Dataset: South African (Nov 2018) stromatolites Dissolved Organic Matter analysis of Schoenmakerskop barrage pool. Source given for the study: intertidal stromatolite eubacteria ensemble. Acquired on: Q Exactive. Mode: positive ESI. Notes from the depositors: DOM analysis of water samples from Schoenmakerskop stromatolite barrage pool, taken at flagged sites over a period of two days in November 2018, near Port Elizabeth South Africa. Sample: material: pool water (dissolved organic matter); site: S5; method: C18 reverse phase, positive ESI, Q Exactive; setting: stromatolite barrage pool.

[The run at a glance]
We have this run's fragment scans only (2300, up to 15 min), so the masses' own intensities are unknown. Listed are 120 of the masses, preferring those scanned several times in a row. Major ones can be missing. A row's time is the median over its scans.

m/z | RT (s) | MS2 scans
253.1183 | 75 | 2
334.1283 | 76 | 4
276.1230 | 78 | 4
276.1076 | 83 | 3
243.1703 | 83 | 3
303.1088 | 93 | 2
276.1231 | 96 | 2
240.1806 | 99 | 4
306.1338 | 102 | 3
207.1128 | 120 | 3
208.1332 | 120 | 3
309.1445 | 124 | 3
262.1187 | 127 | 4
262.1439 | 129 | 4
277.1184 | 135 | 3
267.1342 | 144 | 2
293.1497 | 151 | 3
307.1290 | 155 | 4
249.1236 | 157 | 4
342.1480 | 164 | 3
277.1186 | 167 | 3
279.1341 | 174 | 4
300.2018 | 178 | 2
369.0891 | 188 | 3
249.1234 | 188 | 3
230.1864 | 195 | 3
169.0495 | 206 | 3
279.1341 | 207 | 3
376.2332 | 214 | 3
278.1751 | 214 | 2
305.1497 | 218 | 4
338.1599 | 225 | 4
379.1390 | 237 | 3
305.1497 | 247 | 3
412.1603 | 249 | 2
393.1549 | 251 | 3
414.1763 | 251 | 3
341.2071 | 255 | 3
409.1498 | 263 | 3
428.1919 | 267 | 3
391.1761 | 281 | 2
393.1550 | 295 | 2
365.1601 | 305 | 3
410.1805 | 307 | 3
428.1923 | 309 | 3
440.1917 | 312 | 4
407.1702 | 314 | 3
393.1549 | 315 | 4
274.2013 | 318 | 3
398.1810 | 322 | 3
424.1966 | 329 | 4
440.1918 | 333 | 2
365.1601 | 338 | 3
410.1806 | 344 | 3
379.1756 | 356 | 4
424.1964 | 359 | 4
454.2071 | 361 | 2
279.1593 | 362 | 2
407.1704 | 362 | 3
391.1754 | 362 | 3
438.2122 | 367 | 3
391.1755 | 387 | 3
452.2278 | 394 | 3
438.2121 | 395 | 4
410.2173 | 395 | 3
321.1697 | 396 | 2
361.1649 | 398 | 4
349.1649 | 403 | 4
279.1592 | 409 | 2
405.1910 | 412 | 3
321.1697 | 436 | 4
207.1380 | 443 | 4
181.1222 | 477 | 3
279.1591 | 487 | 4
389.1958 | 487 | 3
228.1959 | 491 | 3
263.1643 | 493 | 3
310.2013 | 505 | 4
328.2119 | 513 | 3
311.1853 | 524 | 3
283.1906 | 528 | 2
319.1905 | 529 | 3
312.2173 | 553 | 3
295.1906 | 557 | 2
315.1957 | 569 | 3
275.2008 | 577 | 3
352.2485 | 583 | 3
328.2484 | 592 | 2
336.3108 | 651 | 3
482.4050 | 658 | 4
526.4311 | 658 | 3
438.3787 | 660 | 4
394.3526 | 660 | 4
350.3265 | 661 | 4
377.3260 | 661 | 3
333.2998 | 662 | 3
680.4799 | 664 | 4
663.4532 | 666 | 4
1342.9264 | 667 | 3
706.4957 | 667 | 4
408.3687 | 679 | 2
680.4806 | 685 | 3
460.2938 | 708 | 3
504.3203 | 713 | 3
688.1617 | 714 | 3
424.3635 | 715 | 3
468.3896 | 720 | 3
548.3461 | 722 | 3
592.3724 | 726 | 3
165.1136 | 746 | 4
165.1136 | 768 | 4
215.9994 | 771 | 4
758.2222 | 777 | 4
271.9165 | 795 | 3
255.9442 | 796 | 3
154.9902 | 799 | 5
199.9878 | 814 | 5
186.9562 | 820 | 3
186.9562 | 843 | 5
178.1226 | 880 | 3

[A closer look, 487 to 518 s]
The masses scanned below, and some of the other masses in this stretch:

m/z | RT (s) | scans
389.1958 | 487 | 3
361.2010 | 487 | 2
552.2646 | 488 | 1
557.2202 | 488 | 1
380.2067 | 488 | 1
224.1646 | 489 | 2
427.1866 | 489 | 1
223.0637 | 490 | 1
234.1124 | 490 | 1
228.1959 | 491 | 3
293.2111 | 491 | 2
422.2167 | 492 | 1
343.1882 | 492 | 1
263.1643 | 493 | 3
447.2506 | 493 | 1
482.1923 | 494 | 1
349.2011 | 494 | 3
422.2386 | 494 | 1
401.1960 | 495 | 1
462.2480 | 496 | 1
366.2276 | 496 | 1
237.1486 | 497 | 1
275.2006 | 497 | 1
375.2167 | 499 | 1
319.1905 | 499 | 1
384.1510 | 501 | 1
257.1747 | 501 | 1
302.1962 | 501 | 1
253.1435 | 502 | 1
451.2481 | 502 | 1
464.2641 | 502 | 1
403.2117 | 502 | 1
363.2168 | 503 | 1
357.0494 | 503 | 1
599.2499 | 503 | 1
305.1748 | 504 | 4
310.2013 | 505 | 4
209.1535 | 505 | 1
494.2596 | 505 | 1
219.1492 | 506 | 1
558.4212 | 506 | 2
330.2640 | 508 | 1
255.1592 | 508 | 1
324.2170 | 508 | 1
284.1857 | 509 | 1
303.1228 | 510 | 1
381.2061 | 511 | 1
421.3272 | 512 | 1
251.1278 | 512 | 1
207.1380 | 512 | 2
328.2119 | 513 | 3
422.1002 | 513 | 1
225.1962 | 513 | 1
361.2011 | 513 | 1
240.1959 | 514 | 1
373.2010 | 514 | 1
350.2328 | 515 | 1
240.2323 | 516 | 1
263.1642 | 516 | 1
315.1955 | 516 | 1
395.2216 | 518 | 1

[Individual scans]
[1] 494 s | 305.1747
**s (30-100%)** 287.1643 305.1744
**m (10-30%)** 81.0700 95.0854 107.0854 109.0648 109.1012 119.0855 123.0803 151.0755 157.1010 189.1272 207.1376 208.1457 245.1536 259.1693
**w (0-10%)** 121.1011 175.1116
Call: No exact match. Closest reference: parthenolide, C=C1C(=O)OC2C1CCC(C)=CCCC1(C)OC21 ([M+H]+ 249.1485), shifted by +56.0262 (+C3H4O). (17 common, 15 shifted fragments) That gives C18H24O4 ([M+H]+). The formula is firmer than the structure.
Assigned peaks:
- m/z 81.0700 C6H9+
- m/z 95.0854 C7H11+
- m/z 107.0854 C8H11+
- m/z 109.0648 C7H9O+
- m/z 109.1012 C8H13+
- m/z 119.0855 C9H11+
- m/z 123.0803 C8H11O+
- m/z 151.0755 C9H11O2+
- m/z 157.1010 C12H13+
- m/z 175.1116 C12H15O+
- m/z 189.1272 C13H17O+
- m/z 245.1536 C16H21O2+ loss of C2H4O2
- m/z 259.1693 C17H23O2+ loss of CH2O2
- m/z 287.1643 C18H23O3+ loss of H2O
- m/z 305.1744 C18H25O4+ (precursor)

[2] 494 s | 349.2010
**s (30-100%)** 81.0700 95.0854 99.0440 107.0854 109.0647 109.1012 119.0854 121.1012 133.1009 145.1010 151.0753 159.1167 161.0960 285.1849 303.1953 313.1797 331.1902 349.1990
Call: Composition C20H29O5+; not identified further.
Assigned peaks:
- m/z 81.0700 C6H9+
- m/z 95.0854 C7H11+
- m/z 99.0440 C5H7O2+
- m/z 107.0854 C8H11+
- m/z 109.0647 C7H9O+
- m/z 109.1012 C8H13+
- m/z 119.0854 C9H11+
- m/z 133.1009 C10H13+
- m/z 145.1010 C11H13+
- m/z 151.0753 C9H11O2+
- m/z 159.1167 C12H15+
- m/z 161.0960 C11H13O+
- m/z 285.1849 C19H25O2+ loss of CH2O2 + H2O
- m/z 303.1953 C19H27O3+ loss of CH2O2
- m/z 313.1797 C20H25O3+ loss of 2 H2O
- m/z 331.1902 C20H27O4+ loss of H2O
- m/z 349.1990 C20H29O5+ (precursor)

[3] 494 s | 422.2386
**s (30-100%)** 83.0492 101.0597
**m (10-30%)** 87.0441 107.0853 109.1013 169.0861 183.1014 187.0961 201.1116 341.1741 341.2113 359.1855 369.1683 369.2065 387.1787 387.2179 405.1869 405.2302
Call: Likely formula C19H32O9 ([M+NH4]+, ion C19H36NO9+).
Assigned peaks:
- m/z 83.0492 C5H7O+
- m/z 87.0441 C4H7O2+
- m/z 101.0597 C5H9O2+
- m/z 107.0853 C8H11+
- m/z 109.1013 C8H13+
- m/z 169.0861 C9H13O3+
- m/z 183.1014 C10H15O3+
- m/z 187.0961 C9H15O4+
- m/z 201.1116 C10H17O4+

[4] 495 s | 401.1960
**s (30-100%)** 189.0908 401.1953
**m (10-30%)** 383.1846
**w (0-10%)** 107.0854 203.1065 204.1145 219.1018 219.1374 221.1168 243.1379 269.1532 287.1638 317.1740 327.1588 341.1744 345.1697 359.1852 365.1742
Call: Composition C23H29O6+; not identified further.
Assigned peaks:
- m/z 107.0854 C8H11+
- m/z 189.0908 C12H13O2+
- m/z 203.1065 C13H15O2+
- m/z 204.1145 C13H16O2+•
- m/z 219.1018 C13H15O3+
- m/z 219.1374 C14H19O2+
- m/z 221.1168 C13H17O3+
- m/z 243.1379 C16H19O2+
- m/z 269.1532 C18H21O2+
- m/z 287.1638 C18H23O3+
- m/z 317.1740 C19H25O4+ loss of C4H4O2
- m/z 327.1588 C20H23O4+ loss of C3H6O2
- m/z 341.1744 C21H25O4+ loss of C2H4O2
- m/z 345.1697 C20H25O5+ loss of C3H4O
- m/z 359.1852 C21H27O5+ loss of C2H2O
- m/z 365.1742 C23H25O4+ loss of 2 H2O
- m/z 383.1846 C23H27O5+ loss of H2O
- m/z 401.1953 C23H29O6+ (precursor)

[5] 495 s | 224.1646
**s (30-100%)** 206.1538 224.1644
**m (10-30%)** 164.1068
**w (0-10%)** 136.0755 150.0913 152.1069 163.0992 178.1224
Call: Likely formula C13H21NO2 ([M+H]+, ion C13H22NO2+).
Assigned peaks:
- m/z 150.0913 C9H12NO+ loss of C4H10O
- m/z 152.1069 C9H14NO+ loss of C4H8O
- m/z 164.1068 C10H14NO+ loss of C3H8O
- m/z 178.1224 C11H16NO+ loss of C2H6O
- m/z 206.1538 C13H20NO+ loss of H2O
- m/z 224.1644 C13H22NO2+ (precursor)

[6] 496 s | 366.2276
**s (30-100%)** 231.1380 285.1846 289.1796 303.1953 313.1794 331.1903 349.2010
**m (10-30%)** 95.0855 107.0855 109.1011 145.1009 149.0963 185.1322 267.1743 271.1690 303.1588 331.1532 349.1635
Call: Likely formula C20H28O5 ([M+NH4]+, ion C20H32NO5+).
Assigned peaks:
- m/z 95.0855 C7H11+
- m/z 107.0855 C8H11+
- m/z 109.1011 C8H13+
- m/z 145.1009 C11H13+
- m/z 149.0963 C10H13O+
- m/z 185.1322 C14H17+
- m/z 231.1380 C15H19O2+
- m/z 267.1743 C19H23O+
- m/z 271.1690 C18H23O2+
- m/z 285.1846 C19H25O2+
- m/z 289.1796 C18H25O3+ loss of C2H7NO2
- m/z 303.1588 C18H23O4+
- m/z 303.1953 C19H27O3+ loss of CH5NO2
- m/z 313.1794 C20H25O3+ loss of 2 H2O + NH3
- m/z 331.1903 C20H27O4+ loss of H2O + NH3
- m/z 349.2010 C20H29O5+ loss of NH3

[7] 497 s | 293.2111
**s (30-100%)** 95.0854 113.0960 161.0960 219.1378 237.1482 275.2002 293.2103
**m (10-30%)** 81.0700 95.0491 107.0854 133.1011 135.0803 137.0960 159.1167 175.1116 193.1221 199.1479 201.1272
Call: Composition C18H29O3+; not identified further.
Assigned peaks:
- m/z 81.0700 C6H9+
- m/z 95.0491 C6H7O+
- m/z 95.0854 C7H11+
- m/z 107.0854 C8H11+
- m/z 113.0960 C7H13O+
- m/z 133.1011 C10H13+
- m/z 137.0960 C9H13O+
- m/z 159.1167 C12H15+
- m/z 161.0960 C11H13O+
- m/z 175.1116 C12H15O+
- m/z 193.1221 C12H17O2+
- m/z 199.1479 C15H19+
- m/z 219.1378 C14H19O2+ loss of C4H10O
- m/z 237.1482 C14H21O3+ loss of C4H8
- m/z 275.2002 C18H27O2+ loss of H2O
- m/z 293.2103 C18H29O3+ (precursor)

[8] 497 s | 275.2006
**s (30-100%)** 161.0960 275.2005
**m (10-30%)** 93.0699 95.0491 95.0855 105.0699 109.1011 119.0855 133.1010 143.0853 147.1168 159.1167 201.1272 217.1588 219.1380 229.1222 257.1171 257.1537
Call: Composition C18H27O2+; not identified further.
Assigned peaks:
- m/z 93.0699 C7H9+
- m/z 95.0491 C6H7O+
- m/z 95.0855 C7H11+
- m/z 105.0699 C8H9+
- m/z 109.1011 C8H13+
- m/z 119.0855 C9H11+
- m/z 133.1010 C10H13+
- m/z 143.0853 C11H11+
- m/z 147.1168 C11H15+
- m/z 159.1167 C12H15+
- m/z 161.0960 C11H13O+
- m/z 201.1272 C14H17O+ loss of C4H10O
- m/z 217.1588 C15H21O+ loss of C3H6O
- m/z 219.1380 C14H19O2+ loss of C4H8
- m/z 275.2005 C18H27O2+ (precursor)

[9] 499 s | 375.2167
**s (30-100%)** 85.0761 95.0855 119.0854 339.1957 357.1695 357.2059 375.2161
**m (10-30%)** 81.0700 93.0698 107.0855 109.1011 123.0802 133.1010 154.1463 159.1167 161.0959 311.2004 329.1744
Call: Composition C22H31O5+; not identified further.
Assigned peaks:
- m/z 81.0700 C6H9+
- m/z 93.0698 C7H9+
- m/z 95.0855 C7H11+
- m/z 107.0855 C8H11+
- m/z 109.1011 C8H13+
- m/z 119.0854 C9H11+
- m/z 123.0802 C8H11O+
- m/z 133.1010 C10H13+
- m/z 159.1167 C12H15+
- m/z 161.0959 C11H13O+
- m/z 311.2004 C21H27O2+ loss of CH2O2 + H2O
- m/z 329.1744 C20H25O4+ loss of C2H6O
- m/z 339.1957 C22H27O3+ loss of 2 H2O
- m/z 357.2059 C22H29O4+ loss of H2O
- m/z 375.2161 C22H31O5+ (precursor)

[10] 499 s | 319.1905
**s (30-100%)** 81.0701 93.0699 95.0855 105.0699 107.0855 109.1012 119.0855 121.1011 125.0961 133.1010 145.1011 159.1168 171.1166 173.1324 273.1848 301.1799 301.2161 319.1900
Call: Composition C19H27O4+; not identified further.
Assigned peaks:
- m/z 81.0701 C6H9+
- m/z 93.0699 C7H9+
- m/z 95.0855 C7H11+
- m/z 105.0699 C8H9+
- m/z 107.0855 C8H11+
- m/z 109.1012 C8H13+
- m/z 119.0855 C9H11+
- m/z 125.0961 C8H13O+
- m/z 133.1010 C10H13+
- m/z 145.1011 C11H13+
- m/z 159.1168 C12H15+
- m/z 171.1166 C13H15+
- m/z 173.1324 C13H17+
- m/z 273.1848 C18H25O2+ loss of CH2O2
- m/z 301.1799 C19H25O3+ loss of H2O
- m/z 319.1900 C19H27O4+ (precursor)

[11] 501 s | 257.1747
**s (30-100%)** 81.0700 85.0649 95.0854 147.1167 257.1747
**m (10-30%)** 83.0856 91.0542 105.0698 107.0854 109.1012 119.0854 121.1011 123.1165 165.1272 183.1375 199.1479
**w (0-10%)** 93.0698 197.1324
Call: Composition C14H25O4+; not identified further.
Assigned peaks:
- m/z 81.0700 C6H9+
- m/z 83.0856 C6H11+
- m/z 85.0649 C5H9O+
- m/z 91.0542 C7H7+
- m/z 93.0698 C7H9+
- m/z 95.0854 C7H11+
- m/z 105.0698 C8H9+
- m/z 107.0854 C8H11+
- m/z 109.1012 C8H13+
- m/z 119.0854 C9H11+
- m/z 123.1165 C9H15+
- m/z 147.1167 C11H15+
- m/z 165.1272 C11H17O+ loss of C3H8O3
- m/z 183.1375 C11H19O2+ loss of C3H6O2
- m/z 257.1747 C14H25O4+ (precursor)

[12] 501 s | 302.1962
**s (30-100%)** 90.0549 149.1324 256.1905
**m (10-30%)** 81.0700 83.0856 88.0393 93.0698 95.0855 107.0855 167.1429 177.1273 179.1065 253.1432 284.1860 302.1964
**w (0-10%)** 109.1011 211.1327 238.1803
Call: Likely formula C15H27NO5 ([M+H]+, ion C15H28NO5+).
Assigned peaks:
- m/z 81.0700 C6H9+
- m/z 83.0856 C6H11+
- m/z 88.0393 C3H6NO2+
- m/z 90.0549 C3H8NO2+
- m/z 93.0698 C7H9+
- m/z 95.0855 C7H11+
- m/z 107.0855 C8H11+
- m/z 109.1011 C8H13+
- m/z 149.1324 C11H17+
- m/z 167.1429 C11H19O+
- m/z 177.1273 C12H17O+
- m/z 211.1327 C12H19O3+ loss of C3H9NO2
- m/z 238.1803 C14H24NO2+ loss of CH2O2 + H2O
- m/z 253.1432 C14H21O4+
- m/z 256.1905 C14H26NO3+ loss of CH2O2
- m/z 284.1860 C15H26NO4+ loss of H2O
- m/z 302.1964 C15H28NO5+ (precursor)

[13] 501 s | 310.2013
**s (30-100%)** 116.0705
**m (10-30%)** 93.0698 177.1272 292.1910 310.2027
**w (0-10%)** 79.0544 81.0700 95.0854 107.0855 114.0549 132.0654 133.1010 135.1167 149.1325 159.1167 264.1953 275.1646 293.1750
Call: Composition C17H28NO4+; not identified further.
Assigned peaks:
- m/z 79.0544 C6H7+
- m/z 81.0700 C6H9+
- m/z 93.0698 C7H9+
- m/z 95.0854 C7H11+
- m/z 107.0855 C8H11+
- m/z 114.0549 C5H8NO2+
- m/z 116.0705 C5H10NO2+
- m/z 135.1167 C10H15+
- m/z 149.1325 C11H17+
- m/z 159.1167 C12H15+
- m/z 177.1272 C12H17O+
- m/z 264.1953 C16H26NO2+ loss of CH2O2
- m/z 292.1910 C17H26NO3+ loss of H2O
- m/z 310.2027 C17H28NO4+ (precursor)

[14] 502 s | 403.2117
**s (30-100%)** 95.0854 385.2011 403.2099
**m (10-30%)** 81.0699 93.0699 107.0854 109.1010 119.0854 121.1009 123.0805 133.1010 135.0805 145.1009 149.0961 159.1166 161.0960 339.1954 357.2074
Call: Composition C23H31O6+; not identified further.
Assigned peaks:
- m/z 81.0699 C6H9+
- m/z 93.0699 C7H9+
- m/z 95.0854 C7H11+
- m/z 107.0854 C8H11+
- m/z 109.1010 C8H13+
- m/z 119.0854 C9H11+
- m/z 123.0805 C8H11O+
- m/z 133.1010 C10H13+
- m/z 145.1009 C11H13+
- m/z 149.0961 C10H13O+
- m/z 159.1166 C12H15+
- m/z 161.0960 C11H13O+
- m/z 339.1954 C22H27O3+ loss of CH2O2 + H2O
- m/z 385.2011 C23H29O5+ loss of H2O
- m/z 403.2099 C23H31O6+ (precursor)

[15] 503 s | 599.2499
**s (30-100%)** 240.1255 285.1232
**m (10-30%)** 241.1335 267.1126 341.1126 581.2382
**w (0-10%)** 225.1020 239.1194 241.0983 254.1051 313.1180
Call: Likely formula C33H34N4O7 ([M+H]+, ion C33H35N4O7+).
Structure candidates for C33H34N4O7 [M+H]+, most likely first:
- C=CC1=C(C)C(=Cc2[nH]c(C(=O)c3[nH]c(C=C4NC(=O)C(C)=C4CCC(=O)O)c(CCC(=O)O)c3C)c(C)c2C=C)NC1=O: 7%
- C=CC1=C(C)C(=O)NC1=Cc1[nH]c(C(=O)c2[nH]c(C=C3NC(=O)C(C)=C3CCC(=O)O)c(CCC(=O)O)c2C)c(C=C)c1C: 7%
- C=CC1=C(C)C(=Cc2[nH]c(C(=O)c3[nH]c(C=C4NC(=O)C(C)=C4C=C)c(C)c3CCC(=O)O)c(CCC(=O)O)c2C)NC1=O: 3%
- none of these: 83%
Assigned peaks:
- m/z 225.1020 C14H13N2O+
- m/z 240.1255 C15H16N2O+•
- m/z 241.1335 C15H17N2O+
- m/z 267.1126 C16H15N2O2+
- m/z 285.1232 C16H17N2O3+
- m/z 313.1180 C17H17N2O4+
- m/z 341.1126 C18H17N2O5+
- m/z 581.2382 C33H33N4O6+ loss of H2O

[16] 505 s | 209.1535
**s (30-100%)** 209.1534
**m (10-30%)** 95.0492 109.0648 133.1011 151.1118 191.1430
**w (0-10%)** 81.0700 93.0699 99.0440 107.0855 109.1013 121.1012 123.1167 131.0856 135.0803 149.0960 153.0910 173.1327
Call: Composition C13H21O2+; not identified further.
Assigned peaks:
- m/z 81.0700 C6H9+
- m/z 93.0699 C7H9+
- m/z 95.0492 C6H7O+
- m/z 99.0440 C5H7O2+
- m/z 107.0855 C8H11+
- m/z 109.0648 C7H9O+
- m/z 109.1013 C8H13+
- m/z 123.1167 C9H15+ loss of C4H6O2
- m/z 131.0856 C10H11+
- m/z 133.1011 C10H13+ loss of C3H8O2
- m/z 149.0960 C10H13O+ loss of C3H8O
- m/z 151.1118 C10H15O+ loss of C3H6O
- m/z 153.0910 C9H13O2+ loss of C4H8
- m/z 173.1327 C13H17+ loss of 2 H2O
- m/z 191.1430 C13H19O+ loss of H2O
- m/z 209.1534 C13H21O2+ (precursor)

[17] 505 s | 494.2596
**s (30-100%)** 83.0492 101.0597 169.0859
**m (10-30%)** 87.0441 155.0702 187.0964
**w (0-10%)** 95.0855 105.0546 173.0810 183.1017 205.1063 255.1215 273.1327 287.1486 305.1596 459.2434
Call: Likely formula C22H36O11 ([M+NH4]+, ion C22H40NO11+). Class: Carboxylic acids and derivatives.
Assigned peaks:
- m/z 83.0492 C5H7O+
- m/z 87.0441 C4H7O2+
- m/z 101.0597 C5H9O2+
- m/z 105.0546 C4H9O3+
- m/z 155.0702 C8H11O3+
- m/z 169.0859 C9H13O3+
- m/z 173.0810 C8H13O4+
- m/z 183.1017 C10H15O3+
- m/z 187.0964 C9H15O4+
- m/z 205.1063 C9H17O5+
- m/z 273.1327 C13H21O6+
- m/z 287.1486 C14H23O6+
- m/z 305.1596 C14H25O7+

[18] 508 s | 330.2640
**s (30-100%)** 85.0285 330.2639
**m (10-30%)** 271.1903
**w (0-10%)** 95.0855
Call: [M+H]+ of CAR 11:0, C18H35NO4 (rule-based lipid annotation). The spectrum gives chain length, not branching or attachment site.
Assigned peaks:
- m/z 85.0285 C4H5O2+
- m/z 95.0855 C7H11+
- m/z 271.1903 C15H27O4+ loss of C3H9N
- m/z 330.2639 C18H36NO4+ (precursor)

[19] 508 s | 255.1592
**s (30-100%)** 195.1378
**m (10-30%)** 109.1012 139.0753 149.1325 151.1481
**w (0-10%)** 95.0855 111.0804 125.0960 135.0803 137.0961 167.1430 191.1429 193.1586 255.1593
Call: Composition C14H23O4+; not identified further.
Assigned peaks:
- m/z 95.0855 C7H11+
- m/z 109.1012 C8H13+
- m/z 125.0960 C8H13O+
- m/z 137.0961 C9H13O+
- m/z 139.0753 C8H11O2+
- m/z 149.1325 C11H17+
- m/z 151.1481 C11H19+
- m/z 167.1430 C11H19O+ loss of C3H4O3
- m/z 191.1429 C13H19O+ loss of CH2O2 + H2O
- m/z 195.1378 C12H19O2+ loss of C2H4O2
- m/z 255.1593 C14H23O4+ (precursor)

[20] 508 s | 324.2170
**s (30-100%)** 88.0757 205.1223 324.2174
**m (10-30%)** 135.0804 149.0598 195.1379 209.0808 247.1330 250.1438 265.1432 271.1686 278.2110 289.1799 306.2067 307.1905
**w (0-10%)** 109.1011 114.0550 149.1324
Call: Composition C18H30NO4+; not identified further.
Assigned peaks:
- m/z 88.0757 C4H10NO+
- m/z 109.1011 C8H13+
- m/z 114.0550 C5H8NO2+
- m/z 149.0598 C9H9O2+
- m/z 149.1324 C11H17+
- m/z 195.1379 C12H19O2+
- m/z 205.1223 C13H17O2+
- m/z 209.0808 C11H13O4+
- m/z 247.1330 C15H19O3+
- m/z 250.1438 C14H20NO3+ loss of C4H10O
- m/z 265.1432 C15H21O4+ loss of C3H9N
- m/z 271.1686 C18H23O2+ loss of 2 H2O + NH3
- m/z 278.2110 C17H28NO2+ loss of CH2O2
- m/z 289.1799 C18H25O3+ loss of H2O + NH3
- m/z 306.2067 C18H28NO3+ loss of H2O
- m/z 307.1905 C18H27O4+ loss of NH3
- m/z 324.2174 C18H30NO4+ (precursor)

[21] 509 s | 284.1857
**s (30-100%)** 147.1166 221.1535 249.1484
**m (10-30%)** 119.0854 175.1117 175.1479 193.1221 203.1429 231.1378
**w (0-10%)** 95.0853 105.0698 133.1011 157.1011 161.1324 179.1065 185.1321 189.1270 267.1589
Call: Composition C15H26NO4+; not identified further.
Assigned peaks:
- m/z 119.0854 C9H11+
- m/z 133.1011 C10H13+
- m/z 147.1166 C11H15+
- m/z 157.1011 C12H13+
- m/z 175.1117 C12H15O+
- m/z 175.1479 C13H19+
- m/z 179.1065 C11H15O2+
- m/z 185.1321 C14H17+
- m/z 193.1221 C12H17O2+ loss of C3H9NO2
- m/z 203.1429 C14H19O+
- m/z 221.1535 C14H21O2+ loss of CH5NO2
- m/z 231.1378 C15H19O2+ loss of 2 H2O + NH3
- m/z 249.1484 C15H21O3+ loss of H2O + NH3
- m/z 267.1589 C15H23O4+ loss of NH3

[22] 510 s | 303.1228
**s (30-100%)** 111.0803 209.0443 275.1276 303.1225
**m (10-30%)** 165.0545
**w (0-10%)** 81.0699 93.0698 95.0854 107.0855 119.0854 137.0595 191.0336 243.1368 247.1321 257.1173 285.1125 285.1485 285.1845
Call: Composition C17H19O5+; not identified further.
Assigned peaks:
- m/z 81.0699 C6H9+
- m/z 93.0698 C7H9+
- m/z 95.0854 C7H11+
- m/z 107.0855 C8H11+
- m/z 111.0803 C7H11O+
- m/z 119.0854 C9H11+
- m/z 137.0595 C8H9O2+
- m/z 165.0545 C9H9O3+
- m/z 191.0336 C10H7O4+
- m/z 209.0443 C10H9O5+ loss of C7H10
- m/z 247.1321 C15H19O3+ loss of C2O2
- m/z 257.1173 C16H17O3+ loss of CH2O2
- m/z 275.1276 C16H19O4+ loss of CO
- m/z 285.1125 C17H17O4+ loss of H2O
- m/z 303.1225 C17H19O5+ (precursor)

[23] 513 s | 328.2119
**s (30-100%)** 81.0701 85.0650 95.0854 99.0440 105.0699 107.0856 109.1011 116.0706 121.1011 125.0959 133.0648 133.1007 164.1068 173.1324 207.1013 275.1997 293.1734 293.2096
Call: Composition C17H30NO5+; not identified further.
Assigned peaks:
- m/z 81.0701 C6H9+
- m/z 85.0650 C5H9O+
- m/z 95.0854 C7H11+
- m/z 99.0440 C5H7O2+
- m/z 105.0699 C8H9+
- m/z 107.0856 C8H11+
- m/z 109.1011 C8H13+
- m/z 116.0706 C5H10NO2+
- m/z 125.0959 C8H13O+
- m/z 133.0648 C9H9O+
- m/z 133.1007 C10H13+
- m/z 164.1068 C10H14NO+
- m/z 173.1324 C13H17+

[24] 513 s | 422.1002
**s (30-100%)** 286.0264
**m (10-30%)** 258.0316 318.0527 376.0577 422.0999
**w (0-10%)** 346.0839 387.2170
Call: Putatively O-Des[2-aminoethyl]-O-carboxymethyl dehydroamlodipine (C20H20ClNO7, [M+H]+): CCOC(=O)c1c(COCC(=O)O)nc(C)c(C(=O)OC)c1-c1ccccc1Cl.
Assigned peaks:
- m/z 286.0264 C15H9ClNO3+
- m/z 318.0527 C16H13ClNO4+
- m/z 346.0839 C18H17ClNO4+ (*Cc1nc(C)c(C(=O)OC)c(-c2ccccc2Cl)c1C(=O)OCC)
- m/z 376.0577 C18H15ClNO6+ loss of C2H6O
- m/z 422.0999 C20H21ClNO7+ (precursor)

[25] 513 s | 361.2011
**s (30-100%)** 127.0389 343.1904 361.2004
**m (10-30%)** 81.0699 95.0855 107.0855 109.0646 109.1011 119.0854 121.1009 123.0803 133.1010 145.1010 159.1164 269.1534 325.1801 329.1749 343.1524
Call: Composition C21H29O5+; not identified further.
Assigned peaks:
- m/z 81.0699 C6H9+
- m/z 95.0855 C7H11+
- m/z 107.0855 C8H11+
- m/z 109.0646 C7H9O+
- m/z 109.1011 C8H13+
- m/z 119.0854 C9H11+
- m/z 123.0803 C8H11O+
- m/z 127.0389 C6H7O3+
- m/z 133.1010 C10H13+
- m/z 145.1010 C11H13+
- m/z 159.1164 C12H15+
- m/z 269.1534 C18H21O2+ loss of C3H8O3
- m/z 325.1801 C21H25O3+ loss of 2 H2O
- m/z 329.1749 C20H25O4+ loss of CH4O
- m/z 343.1904 C21H27O4+ loss of H2O
- m/z 361.2004 C21H29O5+ (precursor)

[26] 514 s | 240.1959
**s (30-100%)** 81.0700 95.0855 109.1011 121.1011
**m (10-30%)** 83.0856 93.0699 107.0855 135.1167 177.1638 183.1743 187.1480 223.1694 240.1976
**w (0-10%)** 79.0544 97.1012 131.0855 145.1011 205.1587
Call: Composition C14H26NO2+; not identified further.
Assigned peaks:
- m/z 79.0544 C6H7+
- m/z 81.0700 C6H9+
- m/z 83.0856 C6H11+
- m/z 93.0699 C7H9+
- m/z 95.0855 C7H11+
- m/z 97.1012 C7H13+
- m/z 107.0855 C8H11+
- m/z 109.1011 C8H13+
- m/z 131.0855 C10H11+
- m/z 135.1167 C10H15+
- m/z 145.1011 C11H13+
- m/z 177.1638 C13H21+ loss of CH5NO2
- m/z 183.1743 C12H23O+ loss of C2H3NO
- m/z 187.1480 C14H19+ loss of 2 H2O + NH3
- m/z 205.1587 C14H21O+ loss of H2O + NH3
- m/z 223.1694 C14H23O2+ loss of NH3
- m/z 240.1976 C14H26NO2+ (precursor)

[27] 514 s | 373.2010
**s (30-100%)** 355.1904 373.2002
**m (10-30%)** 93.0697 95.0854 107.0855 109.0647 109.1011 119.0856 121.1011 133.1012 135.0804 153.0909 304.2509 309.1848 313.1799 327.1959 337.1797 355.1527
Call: Composition C22H29O5+; not identified further.
Structure candidates for C22H28O5 [M+H]+, most likely first:
- meprednisone, CC1CC2C3CCC4=CC(=O)C=CC4(C)C3C(=O)CC2(C)C1(O)C(=O)CO: 14%
- CC(C)C12OC1C1OC13C1(OC1CC1(C)C4=C(CCC13C)C(=O)OC4)C2C: 6%
- none of these: 80%
Assigned peaks:
- m/z 93.0697 C7H9+
- m/z 95.0854 C7H11+
- m/z 107.0855 C8H11+
- m/z 109.0647 C7H9O+
- m/z 109.1011 C8H13+
- m/z 119.0856 C9H11+
- m/z 133.1012 C10H13+
- m/z 153.0909 C9H13O2+
- m/z 309.1848 C21H25O2+ loss of CH2O2 + H2O
- m/z 313.1799 C20H25O3+ loss of C2H4O2
- m/z 327.1959 C21H27O3+ loss of CH2O2
- m/z 337.1797 C22H25O3+ loss of 2 H2O
- m/z 355.1904 C22H27O4+ loss of H2O
- m/z 373.2002 C22H29O5+ (precursor)

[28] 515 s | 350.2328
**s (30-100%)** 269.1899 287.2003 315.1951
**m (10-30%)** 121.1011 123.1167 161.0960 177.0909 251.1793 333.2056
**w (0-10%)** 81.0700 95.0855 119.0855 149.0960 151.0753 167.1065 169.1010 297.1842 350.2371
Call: Likely formula C20H28O4 ([M+NH4]+, ion C20H32NO4+).
Assigned peaks:
- m/z 81.0700 C6H9+
- m/z 95.0855 C7H11+
- m/z 119.0855 C9H11+
- m/z 123.1167 C9H15+
- m/z 149.0960 C10H13O+
- m/z 151.0753 C9H11O2+
- m/z 161.0960 C11H13O+
- m/z 167.1065 C10H15O2+
- m/z 169.1010 C13H13+
- m/z 177.0909 C11H13O2+
- m/z 251.1793 C19H23+
- m/z 269.1899 C19H25O+
- m/z 287.2003 C19H27O2+ loss of CH5NO2
- m/z 297.1842 C20H25O2+ loss of 2 H2O + NH3
- m/z 315.1951 C20H27O3+ loss of H2O + NH3
- m/z 333.2056 C20H29O4+ loss of NH3

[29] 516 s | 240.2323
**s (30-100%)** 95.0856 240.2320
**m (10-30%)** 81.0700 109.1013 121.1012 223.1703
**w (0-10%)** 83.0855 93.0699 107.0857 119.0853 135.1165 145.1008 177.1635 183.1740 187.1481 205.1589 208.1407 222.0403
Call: Composition C15H30NO+; not identified further.
Assigned peaks:
- m/z 81.0700 C6H9+
- m/z 83.0855 C6H11+
- m/z 93.0699 C7H9+
- m/z 95.0856 C7H11+
- m/z 107.0857 C8H11+
- m/z 109.1013 C8H13+
- m/z 119.0853 C9H11+
- m/z 177.1635 C13H21+
- m/z 183.1740 C12H23O+ loss of C3H7N
- m/z 240.2320 C15H30NO+ (precursor)

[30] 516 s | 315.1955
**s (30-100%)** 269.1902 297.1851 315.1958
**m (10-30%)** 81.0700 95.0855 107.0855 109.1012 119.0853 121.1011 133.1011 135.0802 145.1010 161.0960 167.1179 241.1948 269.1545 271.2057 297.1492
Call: Appears at about the same time as scan 28, and the two masses fit one molecule, C20H28O4, as [M+NH4]+ there and [M+H-H2O]+ here. So this ion is probably C20H27O3+.
Assigned peaks:
- m/z 81.0700 C6H9+
- m/z 95.0855 C7H11+
- m/z 107.0855 C8H11+
- m/z 109.1012 C8H13+
- m/z 119.0853 C9H11+
- m/z 133.1011 C10H13+
- m/z 145.1010 C11H13+
- m/z 161.0960 C11H13O+
- m/z 241.1948 C18H25+ loss of C2H2O3
- m/z 269.1902 C19H25O+ loss of CH2O2
- m/z 271.2057 C19H27O+ loss of CO2
- m/z 297.1851 C20H25O2+ loss of H2O
- m/z 315.1958 C20H27O3+ (precursor)

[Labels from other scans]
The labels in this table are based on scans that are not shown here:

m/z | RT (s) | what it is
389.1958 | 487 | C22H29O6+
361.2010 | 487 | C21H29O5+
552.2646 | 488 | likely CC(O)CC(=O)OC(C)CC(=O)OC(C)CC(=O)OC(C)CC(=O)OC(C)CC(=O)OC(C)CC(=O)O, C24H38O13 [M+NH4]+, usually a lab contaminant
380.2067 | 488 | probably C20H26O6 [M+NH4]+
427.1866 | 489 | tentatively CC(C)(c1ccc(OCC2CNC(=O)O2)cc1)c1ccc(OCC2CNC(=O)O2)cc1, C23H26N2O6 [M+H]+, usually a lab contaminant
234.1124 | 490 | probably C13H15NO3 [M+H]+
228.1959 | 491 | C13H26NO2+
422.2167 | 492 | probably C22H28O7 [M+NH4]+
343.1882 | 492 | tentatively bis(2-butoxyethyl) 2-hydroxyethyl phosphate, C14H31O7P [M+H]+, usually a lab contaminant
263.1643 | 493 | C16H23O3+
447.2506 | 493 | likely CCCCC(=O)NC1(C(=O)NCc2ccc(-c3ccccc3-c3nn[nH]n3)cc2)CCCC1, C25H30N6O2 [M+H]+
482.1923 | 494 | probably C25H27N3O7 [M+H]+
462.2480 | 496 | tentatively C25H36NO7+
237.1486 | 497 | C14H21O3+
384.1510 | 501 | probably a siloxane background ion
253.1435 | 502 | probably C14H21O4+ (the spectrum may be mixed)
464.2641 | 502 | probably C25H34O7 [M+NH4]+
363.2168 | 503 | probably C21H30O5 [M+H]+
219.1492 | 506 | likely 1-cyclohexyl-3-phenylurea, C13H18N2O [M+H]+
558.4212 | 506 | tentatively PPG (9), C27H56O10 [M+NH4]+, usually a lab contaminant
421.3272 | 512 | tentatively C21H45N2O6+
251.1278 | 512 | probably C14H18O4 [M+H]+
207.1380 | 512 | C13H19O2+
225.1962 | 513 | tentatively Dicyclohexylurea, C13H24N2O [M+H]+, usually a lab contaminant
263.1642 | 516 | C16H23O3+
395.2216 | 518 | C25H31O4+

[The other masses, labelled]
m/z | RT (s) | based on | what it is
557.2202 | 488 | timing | probably [M+Na]+ of the molecule that gives 552.2646 (C24H38O13), usually a lab contaminant
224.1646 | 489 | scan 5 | probably C13H21NO2 [M+H]+
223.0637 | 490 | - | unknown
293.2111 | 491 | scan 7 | C18H29O3+
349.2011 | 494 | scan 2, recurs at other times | C20H29O5+ (perhaps background, or a peak's tail)
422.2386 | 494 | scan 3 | probably C19H32O9 [M+NH4]+
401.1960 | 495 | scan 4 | C23H29O6+
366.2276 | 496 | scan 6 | probably C20H28O5 [M+NH4]+
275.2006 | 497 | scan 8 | C18H27O2+
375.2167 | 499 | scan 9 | C22H31O5+
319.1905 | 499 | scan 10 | C19H27O4+
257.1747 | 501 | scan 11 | C14H25O4+
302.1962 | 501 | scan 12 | probably C15H27NO5 [M+H]+
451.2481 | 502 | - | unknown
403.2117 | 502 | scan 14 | C23H31O6+
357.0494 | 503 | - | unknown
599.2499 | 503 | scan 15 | probably C33H34N4O7 [M+H]+
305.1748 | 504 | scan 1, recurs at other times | probably C18H24O4 [M+H]+ (perhaps background, or a peak's tail)
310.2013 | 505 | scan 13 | C17H28NO4+
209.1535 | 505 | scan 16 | C13H21O2+
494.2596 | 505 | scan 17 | probably C22H36O11 [M+NH4]+
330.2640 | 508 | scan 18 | CAR 11:0, C18H35NO4 [M+H]+
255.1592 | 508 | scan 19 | C14H23O4+
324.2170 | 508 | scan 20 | C18H30NO4+
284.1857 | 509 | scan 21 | C15H26NO4+
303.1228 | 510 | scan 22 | C17H19O5+
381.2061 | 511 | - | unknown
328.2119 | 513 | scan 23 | C17H30NO5+
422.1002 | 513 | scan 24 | putatively O-Des[2-aminoethyl]-O-carboxymethyl dehydroamlodipine, C20H20ClNO7 [M+H]+
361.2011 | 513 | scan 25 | C21H29O5+
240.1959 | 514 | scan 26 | C14H26NO2+
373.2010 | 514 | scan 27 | C22H29O5+
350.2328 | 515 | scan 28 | probably C20H28O4 [M+NH4]+
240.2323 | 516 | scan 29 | C15H30NO+
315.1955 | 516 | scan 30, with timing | probably [M+H-H2O]+ of the molecule that gives 350.2328 (C20H28O4)

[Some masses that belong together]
- At 488 s, 2 masses probably come from one molecule, likely CC(O)CC(=O)OC(C)CC(=O)OC(C)CC(=O)OC(C)CC(=O)OC(C)CC(=O)OC(C)CC(=O)O (C24H38O13), usually a lab contaminant: 552.2646 [M+NH4]+ and 557.2202 [M+Na]+.
- At 515 s, 2 masses probably come from one molecule, C20H28O4: 350.2328 [M+NH4]+ and 315.1955 [M+H-H2O]+.